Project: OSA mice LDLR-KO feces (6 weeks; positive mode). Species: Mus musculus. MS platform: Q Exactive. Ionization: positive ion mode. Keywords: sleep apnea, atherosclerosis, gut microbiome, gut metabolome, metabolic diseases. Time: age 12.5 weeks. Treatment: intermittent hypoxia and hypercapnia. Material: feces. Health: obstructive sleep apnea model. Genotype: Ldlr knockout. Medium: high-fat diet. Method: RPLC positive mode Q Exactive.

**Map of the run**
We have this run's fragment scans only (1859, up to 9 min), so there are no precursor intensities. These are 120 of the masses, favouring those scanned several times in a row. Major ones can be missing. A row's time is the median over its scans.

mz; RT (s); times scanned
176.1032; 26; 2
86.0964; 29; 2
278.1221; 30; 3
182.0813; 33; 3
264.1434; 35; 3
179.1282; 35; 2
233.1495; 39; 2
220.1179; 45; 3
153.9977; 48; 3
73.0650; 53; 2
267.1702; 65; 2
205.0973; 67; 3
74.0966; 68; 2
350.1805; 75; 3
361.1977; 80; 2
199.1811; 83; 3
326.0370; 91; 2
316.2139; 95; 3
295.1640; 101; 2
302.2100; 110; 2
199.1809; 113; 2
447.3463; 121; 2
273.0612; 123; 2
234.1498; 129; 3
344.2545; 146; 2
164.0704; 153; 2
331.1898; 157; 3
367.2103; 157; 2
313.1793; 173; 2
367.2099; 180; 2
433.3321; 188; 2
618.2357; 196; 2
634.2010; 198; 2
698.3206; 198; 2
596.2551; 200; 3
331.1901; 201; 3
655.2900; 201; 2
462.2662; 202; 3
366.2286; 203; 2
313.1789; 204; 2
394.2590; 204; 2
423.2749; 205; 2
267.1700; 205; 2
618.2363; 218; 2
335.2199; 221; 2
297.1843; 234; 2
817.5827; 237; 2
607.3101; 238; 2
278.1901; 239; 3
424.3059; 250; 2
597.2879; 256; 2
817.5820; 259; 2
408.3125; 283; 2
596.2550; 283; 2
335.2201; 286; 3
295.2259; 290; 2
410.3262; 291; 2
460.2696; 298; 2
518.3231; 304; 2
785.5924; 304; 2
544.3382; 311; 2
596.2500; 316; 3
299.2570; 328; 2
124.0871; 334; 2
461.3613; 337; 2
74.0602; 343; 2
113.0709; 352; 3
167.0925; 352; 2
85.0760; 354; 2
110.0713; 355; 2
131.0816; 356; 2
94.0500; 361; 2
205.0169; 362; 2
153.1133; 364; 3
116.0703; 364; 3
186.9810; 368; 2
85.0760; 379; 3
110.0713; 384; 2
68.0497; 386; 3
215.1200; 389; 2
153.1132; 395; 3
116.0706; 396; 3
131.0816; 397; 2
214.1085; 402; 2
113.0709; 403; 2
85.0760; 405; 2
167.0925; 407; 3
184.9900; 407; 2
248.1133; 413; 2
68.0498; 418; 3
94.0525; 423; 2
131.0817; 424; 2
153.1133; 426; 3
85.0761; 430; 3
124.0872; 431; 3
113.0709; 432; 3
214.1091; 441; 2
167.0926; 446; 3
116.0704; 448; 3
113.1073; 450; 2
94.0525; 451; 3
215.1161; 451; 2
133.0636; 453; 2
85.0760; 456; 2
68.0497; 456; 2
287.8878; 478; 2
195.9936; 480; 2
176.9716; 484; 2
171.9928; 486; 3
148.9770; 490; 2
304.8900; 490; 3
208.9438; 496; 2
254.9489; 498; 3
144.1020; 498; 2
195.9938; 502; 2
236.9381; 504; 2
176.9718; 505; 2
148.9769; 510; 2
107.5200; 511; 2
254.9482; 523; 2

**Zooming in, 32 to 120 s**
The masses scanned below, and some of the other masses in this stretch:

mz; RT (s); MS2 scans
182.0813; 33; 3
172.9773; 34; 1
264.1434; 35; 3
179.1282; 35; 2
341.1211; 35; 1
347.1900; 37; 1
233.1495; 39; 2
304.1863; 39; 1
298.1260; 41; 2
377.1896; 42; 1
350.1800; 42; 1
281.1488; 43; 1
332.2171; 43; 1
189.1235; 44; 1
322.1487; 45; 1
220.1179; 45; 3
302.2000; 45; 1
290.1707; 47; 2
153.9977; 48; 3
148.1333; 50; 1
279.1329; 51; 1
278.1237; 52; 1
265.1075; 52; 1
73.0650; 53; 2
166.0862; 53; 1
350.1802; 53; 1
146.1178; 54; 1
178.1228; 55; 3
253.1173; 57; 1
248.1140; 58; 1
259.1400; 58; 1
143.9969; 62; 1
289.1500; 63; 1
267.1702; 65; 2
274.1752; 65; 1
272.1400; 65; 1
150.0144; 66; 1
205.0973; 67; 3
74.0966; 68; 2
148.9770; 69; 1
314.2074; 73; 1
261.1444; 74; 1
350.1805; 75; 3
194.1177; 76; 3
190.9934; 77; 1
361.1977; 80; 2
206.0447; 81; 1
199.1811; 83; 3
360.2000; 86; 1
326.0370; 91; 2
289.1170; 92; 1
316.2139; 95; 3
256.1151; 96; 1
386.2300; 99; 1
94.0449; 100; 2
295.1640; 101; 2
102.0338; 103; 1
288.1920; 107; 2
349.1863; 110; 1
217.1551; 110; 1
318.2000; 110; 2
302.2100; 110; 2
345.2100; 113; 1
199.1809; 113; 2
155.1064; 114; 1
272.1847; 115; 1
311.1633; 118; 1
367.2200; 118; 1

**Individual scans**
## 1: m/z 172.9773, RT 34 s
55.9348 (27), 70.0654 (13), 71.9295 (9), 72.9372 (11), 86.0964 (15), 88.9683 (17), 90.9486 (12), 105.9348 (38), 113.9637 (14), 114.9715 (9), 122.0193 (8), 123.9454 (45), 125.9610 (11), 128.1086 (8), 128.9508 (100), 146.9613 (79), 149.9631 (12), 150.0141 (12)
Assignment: Reads as inorganic or metal-containing ion. Estimated probability 0.80.

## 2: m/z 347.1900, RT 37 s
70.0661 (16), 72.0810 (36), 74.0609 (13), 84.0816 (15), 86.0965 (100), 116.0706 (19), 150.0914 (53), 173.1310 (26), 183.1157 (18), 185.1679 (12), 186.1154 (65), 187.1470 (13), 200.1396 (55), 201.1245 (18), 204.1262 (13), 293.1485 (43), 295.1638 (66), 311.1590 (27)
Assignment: C14H27N4O6+; most likely C14H26N4O6 as [M+H]+. No structure assigned. Estimated probability 0.96.
Peak formulas, by exact mass: 204.1262: C12H16N2O+•; 201.1245: C9H17N2O3+ (loss of C5H10N2O3); 200.1396: C9H18N3O2+ (loss of C5H9NO4); 186.1154: C12H14N2+•; 150.0914: C9H12NO+ (loss of C5H15N3O5); 116.0706: C5H10NO2+; 86.0965: C5H12N+; 84.0816: C5H10N+; 74.0609: C3H8NO+; 72.0810: C4H10N+; 70.0661: C4H8N+

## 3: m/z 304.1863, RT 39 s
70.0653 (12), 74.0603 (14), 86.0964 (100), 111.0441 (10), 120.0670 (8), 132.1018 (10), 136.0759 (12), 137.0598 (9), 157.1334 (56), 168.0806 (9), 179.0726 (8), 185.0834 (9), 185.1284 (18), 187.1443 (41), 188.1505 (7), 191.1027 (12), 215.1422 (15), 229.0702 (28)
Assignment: C13H26N3O5+; most likely C13H25N3O5 as [M+H]+. No structure assigned. Estimated probability 0.96.
Structure candidates for C13H25N3O5 [M+H]+, most likely first: Ile-Ala-Thr, CCC(C)C(N)C(=O)NC(C)C(=O)NC(C(=O)O)C(C)O (0.23); Leu-Ala-Thr, CC(C)CC(N)C(=O)NC(C)C(=O)NC(C(=O)O)C(C)O (0.06); none of these (0.71)
Peak formulas, by exact mass: 215.1422: C13H17N3+•; 191.1027: C7H15N2O4+ (loss of C6H11NO); 187.1443: C9H19N2O2+ (loss of C4H7NO3); 185.1284: C9H17N2O2+ (loss of C4H9NO3); 157.1334: C8H17N2O+ (loss of C5H9NO4); 137.0598: C8H9O2+; 136.0759: C8H10NO+; 132.1018: C6H14NO2+ (loss of C7H12N2O3); 111.0441: C6H7O2+ (loss of C7H19N3O3); 86.0964: C5H12N+; 74.0603: C3H8NO+; 70.0653: C4H8N+

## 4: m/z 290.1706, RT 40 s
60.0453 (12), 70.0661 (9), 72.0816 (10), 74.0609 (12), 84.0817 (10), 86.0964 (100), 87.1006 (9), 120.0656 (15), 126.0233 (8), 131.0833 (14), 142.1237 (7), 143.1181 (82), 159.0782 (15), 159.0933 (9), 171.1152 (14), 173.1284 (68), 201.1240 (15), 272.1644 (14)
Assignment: C12H24N3O5+; most likely C12H23N3O5 as [M+H]+. No structure assigned. Estimated probability 0.97.
Structure candidates for C12H23N3O5 [M+H]+, most likely first: Gly-Thr-Ile, CCC(C)C(NC(=O)C(NC(=O)CN)C(C)O)C(=O)O (0.08); Ser-Ala-Ile, CCC(C)C(NC(=O)C(C)NC(=O)C(N)CO)C(=O)O (0.04); Gly-Ile-Thr, CCC(C)C(NC(=O)CN)C(=O)NC(C(=O)O)C(C)O (0.04); none of these (0.84)
Peak formulas, by exact mass: 201.1240: C9H17N2O3+ (loss of C3H7NO2); 173.1284: C8H17N2O2+ (loss of C4H7NO3); 159.0782: C9H9N3+•; 143.1181: C7H15N2O+ (loss of C5H9NO4); 120.0656: C4H10NO3+ (loss of C8H14N2O2); 86.0964: C5H12N+; 84.0817: C5H10N+; 74.0609: C3H8NO+; 72.0816: C4H10N+; 70.0661: C4H8N+; 60.0453: C2H6NO+

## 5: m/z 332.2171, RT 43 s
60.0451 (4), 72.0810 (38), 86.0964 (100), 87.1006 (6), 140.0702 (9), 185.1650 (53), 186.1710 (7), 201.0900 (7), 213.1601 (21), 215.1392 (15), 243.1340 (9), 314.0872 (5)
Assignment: C15H30N3O5+; most likely C15H29N3O5 as [M+H]+. No structure assigned. Estimated probability 0.97.
Structure candidates for C15H29N3O5 [M+H]+, most likely first: Leu-Val-Thr, CC(C)CC(N)C(=O)NC(C(=O)NC(C(=O)O)C(C)O)C(C)C (0.09); Ile-Val-Thr, CCC(C)C(N)C(=O)NC(C(=O)NC(C(=O)O)C(C)O)C(C)C (0.03); none of these (0.88)
Peak formulas, by exact mass: 243.1340: C11H19N2O4+ (loss of C4H11NO); 215.1392: C10H19N2O3+ (loss of C5H11NO2); 213.1601: C11H21N2O2+ (loss of C4H9NO3); 185.1650: C10H21N2O+ (loss of C5H9NO4); 140.0702: C7H10NO2+ (loss of C8H20N2O3); 86.0964: C5H12N+; 72.0810: C4H10N+

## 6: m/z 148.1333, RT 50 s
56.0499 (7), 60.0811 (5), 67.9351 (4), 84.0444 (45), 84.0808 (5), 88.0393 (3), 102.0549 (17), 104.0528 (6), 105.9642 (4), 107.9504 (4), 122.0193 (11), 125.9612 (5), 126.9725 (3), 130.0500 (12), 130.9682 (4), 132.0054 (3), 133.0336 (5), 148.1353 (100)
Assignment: Small ions: 60.0811 C3H10N+.

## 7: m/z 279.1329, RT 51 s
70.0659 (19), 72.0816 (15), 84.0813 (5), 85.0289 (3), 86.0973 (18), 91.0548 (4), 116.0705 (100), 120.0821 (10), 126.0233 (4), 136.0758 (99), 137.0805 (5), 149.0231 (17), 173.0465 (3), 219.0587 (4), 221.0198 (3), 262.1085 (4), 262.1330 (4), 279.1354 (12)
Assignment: Formula C14H18N2O4, ion [M+H]+. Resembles tyrosyl-proline (NC(Cc1ccc(O)cc1)C(=O)N1CCCC1C(=O)O) but not peak for peak; possibly an isomer.
Peak formulas, by exact mass: 279.1354: precursor; 262.1085: C14H16NO4+ (loss of NH3); 149.0231: C8H5O3+ (loss of C6H14N2O); 136.0758: C8H10NO+ (loss of C6H9NO3); 116.0705: C5H10NO2+ (loss of C9H9NO2); 91.0548: C7H7+ (loss of C7H12N2O4); 86.0973: C5H12N+ (loss of C9H7NO4); 85.0289: C4H5O2+ (loss of C10H14N2O2); 84.0813: C5H10N+ (loss of C9H9NO4); 72.0816: C4H10N+; 70.0659: C4H8N+

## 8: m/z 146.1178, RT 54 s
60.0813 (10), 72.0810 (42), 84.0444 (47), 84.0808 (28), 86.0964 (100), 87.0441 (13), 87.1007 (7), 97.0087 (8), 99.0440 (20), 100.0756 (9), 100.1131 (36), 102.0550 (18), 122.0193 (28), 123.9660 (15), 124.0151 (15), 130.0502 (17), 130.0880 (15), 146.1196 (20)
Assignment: The ion is C7H16NO2+. A better scan would help confirm this. Estimated probability 0.98.
Peak formulas, by exact mass: 102.0550: C4H8NO2+ (loss of C3H8); 100.0756: C5H10NO+ (loss of C2H6O); 87.0441: C4H7O2+ (loss of C3H9N); 86.0964: C5H12N+ (loss of C2H4O2); 84.0808: C5H10N+ (loss of C2H6O2); 84.0444: C4H6NO+; 72.0810: C4H10N+ (loss of C3H6O2); 60.0813: C3H10N+ (loss of C4H6O2)

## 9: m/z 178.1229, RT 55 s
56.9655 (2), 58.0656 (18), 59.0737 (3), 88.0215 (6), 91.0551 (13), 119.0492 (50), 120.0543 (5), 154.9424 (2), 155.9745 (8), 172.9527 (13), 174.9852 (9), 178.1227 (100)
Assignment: The ion is C11H16NO+. Estimated probability 0.99.
Structure candidates for C11H16NO [M]+, most likely first: (2-formylphenyl)methyl-trimethylazanium, C[N+](C)(C)Cc1ccccc1C=O (0.28); (3-formylphenyl)methyl-trimethylazanium, C[N+](C)(C)Cc1cccc(C=O)c1 (0.22); trimethyl(phenacyl)azanium, C[N+](C)(C)CC(=O)c1ccccc1 (0.10); none of these (0.40)
Peak formulas, by exact mass: 178.1227: precursor; 119.0492: C8H7O+ (loss of C3H9N); 91.0551: C7H7+ (loss of C4H9NO); 58.0656: C3H8N+ (loss of C8H8O)

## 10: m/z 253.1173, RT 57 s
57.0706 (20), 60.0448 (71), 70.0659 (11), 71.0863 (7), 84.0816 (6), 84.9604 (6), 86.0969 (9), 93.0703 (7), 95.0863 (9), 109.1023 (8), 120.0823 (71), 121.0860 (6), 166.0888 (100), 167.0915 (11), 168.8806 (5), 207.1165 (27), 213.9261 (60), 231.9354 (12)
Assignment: The ion is C12H17N2O4+. A better scan would help confirm this. Much of the strong signal is not assigned to this ion.

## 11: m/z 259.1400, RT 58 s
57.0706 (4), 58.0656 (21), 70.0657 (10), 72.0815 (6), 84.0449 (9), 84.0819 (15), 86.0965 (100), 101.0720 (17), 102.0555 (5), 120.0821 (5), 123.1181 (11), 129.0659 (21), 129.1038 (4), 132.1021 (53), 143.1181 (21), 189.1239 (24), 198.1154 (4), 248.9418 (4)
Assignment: Candidate ion formulas, none certain: C10H19N4O4+, score 0.28. Small ions: 143.1181 C7H15N2O+, 129.0659 C5H9N2O2+, 102.0555 C4H8NO2+, 86.0965 C5H12N+, 84.0449 C4H6NO+, 72.0815 C4H10N+, 70.0657 C4H8N+, 58.0656 C3H8N+. Often a marker: 86.0965 (leucine or isoleucine immonium); isomers are possible.

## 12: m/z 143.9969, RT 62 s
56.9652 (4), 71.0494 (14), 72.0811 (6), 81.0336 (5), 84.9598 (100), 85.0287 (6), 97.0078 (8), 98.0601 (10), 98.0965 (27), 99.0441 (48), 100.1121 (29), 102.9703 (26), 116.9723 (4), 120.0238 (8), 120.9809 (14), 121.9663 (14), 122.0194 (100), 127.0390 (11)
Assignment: Not annotated.

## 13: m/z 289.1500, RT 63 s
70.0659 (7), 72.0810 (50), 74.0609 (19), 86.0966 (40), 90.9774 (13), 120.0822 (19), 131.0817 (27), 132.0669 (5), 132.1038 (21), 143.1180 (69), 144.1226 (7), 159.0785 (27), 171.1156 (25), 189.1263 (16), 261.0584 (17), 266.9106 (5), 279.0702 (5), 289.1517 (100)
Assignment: Best ion formula, uncertain: C14H22N2NaO3+. Another ion of the same compound would help confirm this. Estimated probability 0.61.
Peak formulas, by exact mass: 289.1517: precursor; 189.1263: C13H17O+ (loss of CH5N2NaO2); 159.0785: C9H12NaO+ (loss of C5H10N2O2); 143.1180: C7H15N2O+ (loss of C7H7NaO2); 131.0817: C5H11N2O2+ (loss of C9H11NaO); 86.0966: C5H12N+; 74.0609: C3H8NO+; 72.0810: C4H10N+; 70.0659: C4H8N+

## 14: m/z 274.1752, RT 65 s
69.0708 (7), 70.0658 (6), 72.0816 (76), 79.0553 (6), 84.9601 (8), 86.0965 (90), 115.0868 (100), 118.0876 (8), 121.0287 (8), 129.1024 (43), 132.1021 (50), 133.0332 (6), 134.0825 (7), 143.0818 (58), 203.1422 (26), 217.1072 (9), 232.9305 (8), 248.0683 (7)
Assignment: C12H24N3O4+; most likely C12H23N3O4 as [M+H]+. No structure assigned. Estimated probability 0.97.
Peak formulas, by exact mass: 203.1422: C12H17N3+•; 143.0818: C6H11N2O2+ (loss of C6H13NO2); 132.1021: C6H14NO2+ (loss of C6H10N2O2); 129.1024: C6H13N2O+ (loss of C6H11NO3); 121.0287: C7H5O2+; 115.0868: C5H11N2O+ (loss of C7H13NO3); 86.0965: C5H12N+ (loss of C7H12N2O4); 72.0816: C4H10N+; 70.0658: C4H8N+; 69.0708: C5H9+

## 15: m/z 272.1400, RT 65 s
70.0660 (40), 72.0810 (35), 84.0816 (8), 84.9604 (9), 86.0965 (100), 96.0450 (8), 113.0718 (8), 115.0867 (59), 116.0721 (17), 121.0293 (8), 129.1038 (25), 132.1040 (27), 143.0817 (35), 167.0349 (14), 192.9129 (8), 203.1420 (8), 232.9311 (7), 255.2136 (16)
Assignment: Candidate ion formulas, none certain: C15H18N3O2+, score 0.32. Small ions: 113.0718 C5H9N2O+, 96.0450 C5H6NO+, 86.0965 C5H12N+, 84.0816 C5H10N+, 72.0810 C4H10N+, 70.0660 C4H8N+. Often a marker: 86.0965 (leucine or isoleucine immonium), 70.0660 (proline immonium); isomers are possible.

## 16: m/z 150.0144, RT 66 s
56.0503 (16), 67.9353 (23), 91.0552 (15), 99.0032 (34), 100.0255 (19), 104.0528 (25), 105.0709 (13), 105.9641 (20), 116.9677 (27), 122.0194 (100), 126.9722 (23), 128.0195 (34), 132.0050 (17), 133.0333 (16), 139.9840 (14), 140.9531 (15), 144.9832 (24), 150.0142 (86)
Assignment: Neutral losses: H2O to 132.0050, CO to 122.0194.

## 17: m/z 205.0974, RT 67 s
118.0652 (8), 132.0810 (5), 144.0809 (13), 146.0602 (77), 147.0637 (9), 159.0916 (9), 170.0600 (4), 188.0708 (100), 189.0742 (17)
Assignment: [M+H]+, C11H12N2O2, C(N)(Cc1c[nH]c2ccccc12)C(=O)O, Tryptophan [level 2] Could also be O=C(O)CNCc1c[nH]c2ccccc12.
Peak formulas, by exact mass: 188.0708: C11H10NO2+ (loss of NH3); 170.0600: C11H8NO+ (loss of H2O + NH3); 159.0916: C10H11N2+ (loss of CH2O2); 146.0602: C9H8NO+ (loss of C2H5NO); 144.0809: C10H10N+ (loss of CH3NO2); 132.0810: C9H10N+ (loss of C2H3NO2); 118.0652: C8H8N+ (loss of C3H5NO2)

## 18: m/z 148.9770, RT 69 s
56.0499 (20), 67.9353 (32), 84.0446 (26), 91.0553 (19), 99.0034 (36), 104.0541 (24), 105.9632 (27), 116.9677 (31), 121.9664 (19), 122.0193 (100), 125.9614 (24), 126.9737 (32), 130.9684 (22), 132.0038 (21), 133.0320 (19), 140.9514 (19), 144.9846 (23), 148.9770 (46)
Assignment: Reads as inorganic or metal-containing ion. Estimated probability 0.80.

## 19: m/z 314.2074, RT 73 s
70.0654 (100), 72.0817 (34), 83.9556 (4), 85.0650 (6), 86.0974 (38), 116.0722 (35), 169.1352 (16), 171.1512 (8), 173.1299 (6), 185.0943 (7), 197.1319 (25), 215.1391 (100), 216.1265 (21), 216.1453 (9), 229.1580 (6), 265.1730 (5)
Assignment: C15H28N3O4+; most likely C15H27N3O4 as [M+H]+. No structure assigned. Estimated probability 0.96.
Structure candidates for C15H27N3O4 [M+H]+, most likely first: Val-Pro-Val, CC(C)C(N)C(=O)N1CCCC1C(=O)NC(C(=O)O)C(C)C (0.22); Pro-Val-Val, CC(C)C(NC(=O)C(NC(=O)C1CCCN1)C(C)C)C(=O)O (0.08); Val-Val-Pro, CC(C)C(N)C(=O)NC(C(=O)N1CCCC1C(=O)O)C(C)C (0.06); none of these (0.64)
Peak formulas, by exact mass: 216.1265: C13H16N2O+•; 215.1391: C10H19N2O3+ (loss of C5H9NO); 86.0974: C5H12N+; 85.0650: C5H9O+; 72.0817: C4H10N+; 70.0654: C4H8N+

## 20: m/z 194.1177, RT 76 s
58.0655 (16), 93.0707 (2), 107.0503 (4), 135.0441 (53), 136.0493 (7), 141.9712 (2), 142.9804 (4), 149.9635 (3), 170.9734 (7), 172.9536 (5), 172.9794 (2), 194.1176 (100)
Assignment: The ion is C11H16NO2+. Estimated probability 0.99.
Structure candidates for C11H16NO2 [M]+, most likely first: (4-carboxyphenyl)methyl-trimethylazanium, C[N+](C)(C)Cc1ccc(C(=O)O)cc1 (0.15); C[N+](C)(C)CC(=O)c1ccc(O)cc1 (in silico) (0.07); none of these (0.78)
Peak formulas, by exact mass: 194.1176: precursor; 135.0441: C8H7O2+ (loss of C3H9N); 93.0707: C7H9+ (loss of C4H7NO2); 58.0655: C3H8N+ (loss of C8H8O2)

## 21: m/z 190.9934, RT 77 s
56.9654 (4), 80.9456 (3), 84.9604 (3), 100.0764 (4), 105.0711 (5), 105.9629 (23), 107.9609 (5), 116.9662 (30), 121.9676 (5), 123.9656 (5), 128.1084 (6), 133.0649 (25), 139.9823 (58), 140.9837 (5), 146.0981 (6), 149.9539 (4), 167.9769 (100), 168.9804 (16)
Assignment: Reads as inorganic or metal-containing ion. Estimated probability 0.80.

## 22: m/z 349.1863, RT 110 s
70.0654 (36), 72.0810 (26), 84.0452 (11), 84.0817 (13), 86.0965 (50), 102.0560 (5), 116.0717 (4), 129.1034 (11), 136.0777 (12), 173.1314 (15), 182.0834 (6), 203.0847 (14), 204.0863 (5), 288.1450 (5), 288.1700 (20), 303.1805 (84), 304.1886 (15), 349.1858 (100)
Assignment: Candidate ion formulas, none certain: C17H25N4O4+, score 0.33. Neutral losses: CH2O2 to 303.1805. Small ions: 102.0560 C4H8NO2+, 86.0965 C5H12N+, 84.0817 C5H10N+, 84.0452 C4H6NO+, 72.0810 C4H10N+, 70.0654 C4H8N+. Often a marker: 86.0965 (leucine or isoleucine immonium), 84.0817 (lysine or pipecolate immonium), 70.0654 (proline immonium); isomers are possible.

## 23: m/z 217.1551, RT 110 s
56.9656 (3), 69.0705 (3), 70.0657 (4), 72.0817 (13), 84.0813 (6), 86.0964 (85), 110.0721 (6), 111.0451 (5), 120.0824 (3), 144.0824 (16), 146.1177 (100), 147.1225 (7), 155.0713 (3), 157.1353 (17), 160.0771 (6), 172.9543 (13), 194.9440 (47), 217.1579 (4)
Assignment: C10H21N2O3+; most likely C10H20N2O3 as [M+H]+. No structure assigned. A better scan would help confirm this. Estimated probability 0.93.
Peak formulas, by exact mass: 146.1177: C7H16NO2+ (loss of C3H5NO); 111.0451: C6H7O2+; 86.0964: C5H12N+ (loss of C5H9NO3); 84.0813: C5H10N+ (loss of C5H11NO3); 72.0817: C4H10N+ (loss of C6H11NO3)

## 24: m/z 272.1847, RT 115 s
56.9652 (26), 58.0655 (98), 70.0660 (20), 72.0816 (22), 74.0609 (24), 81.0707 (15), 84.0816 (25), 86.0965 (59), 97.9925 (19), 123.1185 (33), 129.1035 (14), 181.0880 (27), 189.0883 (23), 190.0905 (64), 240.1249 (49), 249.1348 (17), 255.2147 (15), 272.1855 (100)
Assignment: Small ions: 86.0965 C5H12N+, 84.0816 C5H10N+, 81.0707 C6H9+, 74.0609 C3H8NO+, 72.0816 C4H10N+, 70.0660 C4H8N+, 58.0655 C3H8N+. Often a marker: 86.0965 (leucine or isoleucine immonium), 84.0816 (lysine or pipecolate immonium), 70.0660 (proline immonium); isomers are possible.

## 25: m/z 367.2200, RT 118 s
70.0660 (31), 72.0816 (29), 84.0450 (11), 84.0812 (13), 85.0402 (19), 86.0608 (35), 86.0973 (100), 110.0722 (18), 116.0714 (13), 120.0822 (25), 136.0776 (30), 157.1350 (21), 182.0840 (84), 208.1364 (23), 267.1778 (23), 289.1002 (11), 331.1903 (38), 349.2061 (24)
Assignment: Small ions: 116.0714 C5H10NO2+, 86.0973 C5H12N+, 86.0608 C4H8NO+, 85.0402 C3H5N2O+, 84.0812 C5H10N+, 84.0450 C4H6NO+, 72.0816 C4H10N+, 70.0660 C4H8N+. Often a marker: 86.0973 (leucine or isoleucine immonium), 70.0660 (proline immonium); isomers are possible.

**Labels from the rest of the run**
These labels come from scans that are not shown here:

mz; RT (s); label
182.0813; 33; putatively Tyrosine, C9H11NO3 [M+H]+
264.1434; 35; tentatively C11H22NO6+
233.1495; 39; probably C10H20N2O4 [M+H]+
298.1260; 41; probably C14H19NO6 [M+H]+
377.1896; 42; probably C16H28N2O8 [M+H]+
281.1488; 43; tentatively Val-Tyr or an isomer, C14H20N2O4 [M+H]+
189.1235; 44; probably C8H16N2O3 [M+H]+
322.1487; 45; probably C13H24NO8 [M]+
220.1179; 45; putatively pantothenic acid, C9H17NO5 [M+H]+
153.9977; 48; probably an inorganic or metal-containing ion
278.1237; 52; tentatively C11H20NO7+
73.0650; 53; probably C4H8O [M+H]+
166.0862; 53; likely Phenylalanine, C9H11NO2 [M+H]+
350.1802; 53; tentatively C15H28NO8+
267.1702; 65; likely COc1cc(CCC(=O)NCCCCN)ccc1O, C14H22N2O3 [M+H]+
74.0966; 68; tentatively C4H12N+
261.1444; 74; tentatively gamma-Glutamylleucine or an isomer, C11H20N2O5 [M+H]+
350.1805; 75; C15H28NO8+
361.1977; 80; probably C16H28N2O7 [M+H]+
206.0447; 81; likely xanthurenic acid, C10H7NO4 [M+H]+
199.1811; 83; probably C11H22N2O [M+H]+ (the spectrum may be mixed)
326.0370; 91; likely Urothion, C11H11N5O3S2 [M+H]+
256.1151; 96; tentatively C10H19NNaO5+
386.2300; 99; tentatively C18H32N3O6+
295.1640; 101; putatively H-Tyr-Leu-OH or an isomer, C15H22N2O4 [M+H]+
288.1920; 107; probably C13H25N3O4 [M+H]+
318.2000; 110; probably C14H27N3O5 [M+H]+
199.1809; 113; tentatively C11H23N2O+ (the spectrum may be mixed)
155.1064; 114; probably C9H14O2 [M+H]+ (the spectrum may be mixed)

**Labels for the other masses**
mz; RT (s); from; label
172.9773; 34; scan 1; probably an inorganic or metal-containing ion
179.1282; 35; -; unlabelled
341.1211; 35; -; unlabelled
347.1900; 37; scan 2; probably C14H26N4O6 [M+H]+
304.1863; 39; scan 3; probably C13H25N3O5 [M+H]+
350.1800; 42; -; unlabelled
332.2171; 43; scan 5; probably C15H29N3O5 [M+H]+
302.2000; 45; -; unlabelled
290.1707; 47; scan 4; probably C12H23N3O5 [M+H]+
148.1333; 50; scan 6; unlabelled
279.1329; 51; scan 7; tentatively tyrosyl-proline or an isomer, C14H18N2O4 [M+H]+
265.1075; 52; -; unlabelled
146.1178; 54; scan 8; probably C7H16NO2+
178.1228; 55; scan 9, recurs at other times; C11H16NO+ (perhaps background, or a peak's tail)
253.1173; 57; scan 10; probably C12H17N2O4+ (the spectrum may be mixed)
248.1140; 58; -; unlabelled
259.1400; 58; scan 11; unlabelled
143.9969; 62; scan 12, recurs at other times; unlabelled (perhaps background, or a peak's tail)
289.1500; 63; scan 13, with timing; probably [M+Na]+ of the molecule that gives 267.1702 (likely COc1cc(CCC(=O)NCCCCN)ccc1O)
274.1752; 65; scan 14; probably C12H23N3O4 [M+H]+
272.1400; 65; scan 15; unlabelled
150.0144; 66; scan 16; unlabelled
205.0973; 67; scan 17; putatively Tryptophan or an isomer, C11H12N2O2 [M+H]+
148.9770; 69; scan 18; probably an inorganic or metal-containing ion
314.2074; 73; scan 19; probably C15H27N3O4 [M+H]+
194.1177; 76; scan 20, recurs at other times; C11H16NO2+ (perhaps background, or a peak's tail)
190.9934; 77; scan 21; probably an inorganic or metal-containing ion
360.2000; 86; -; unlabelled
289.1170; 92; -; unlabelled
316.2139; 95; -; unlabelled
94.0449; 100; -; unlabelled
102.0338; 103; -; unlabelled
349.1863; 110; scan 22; unlabelled
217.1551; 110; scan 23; probably C10H20N2O3 [M+H]+
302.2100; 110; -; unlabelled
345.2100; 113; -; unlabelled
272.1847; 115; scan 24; unlabelled
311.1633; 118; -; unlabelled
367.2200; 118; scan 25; unlabelled

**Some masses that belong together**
- At 65 s, 2 masses probably come from one molecule, likely COc1cc(CCC(=O)NCCCCN)ccc1O (C14H22N2O3): 267.1702 [M+H]+ and 289.1500 [M+Na]+.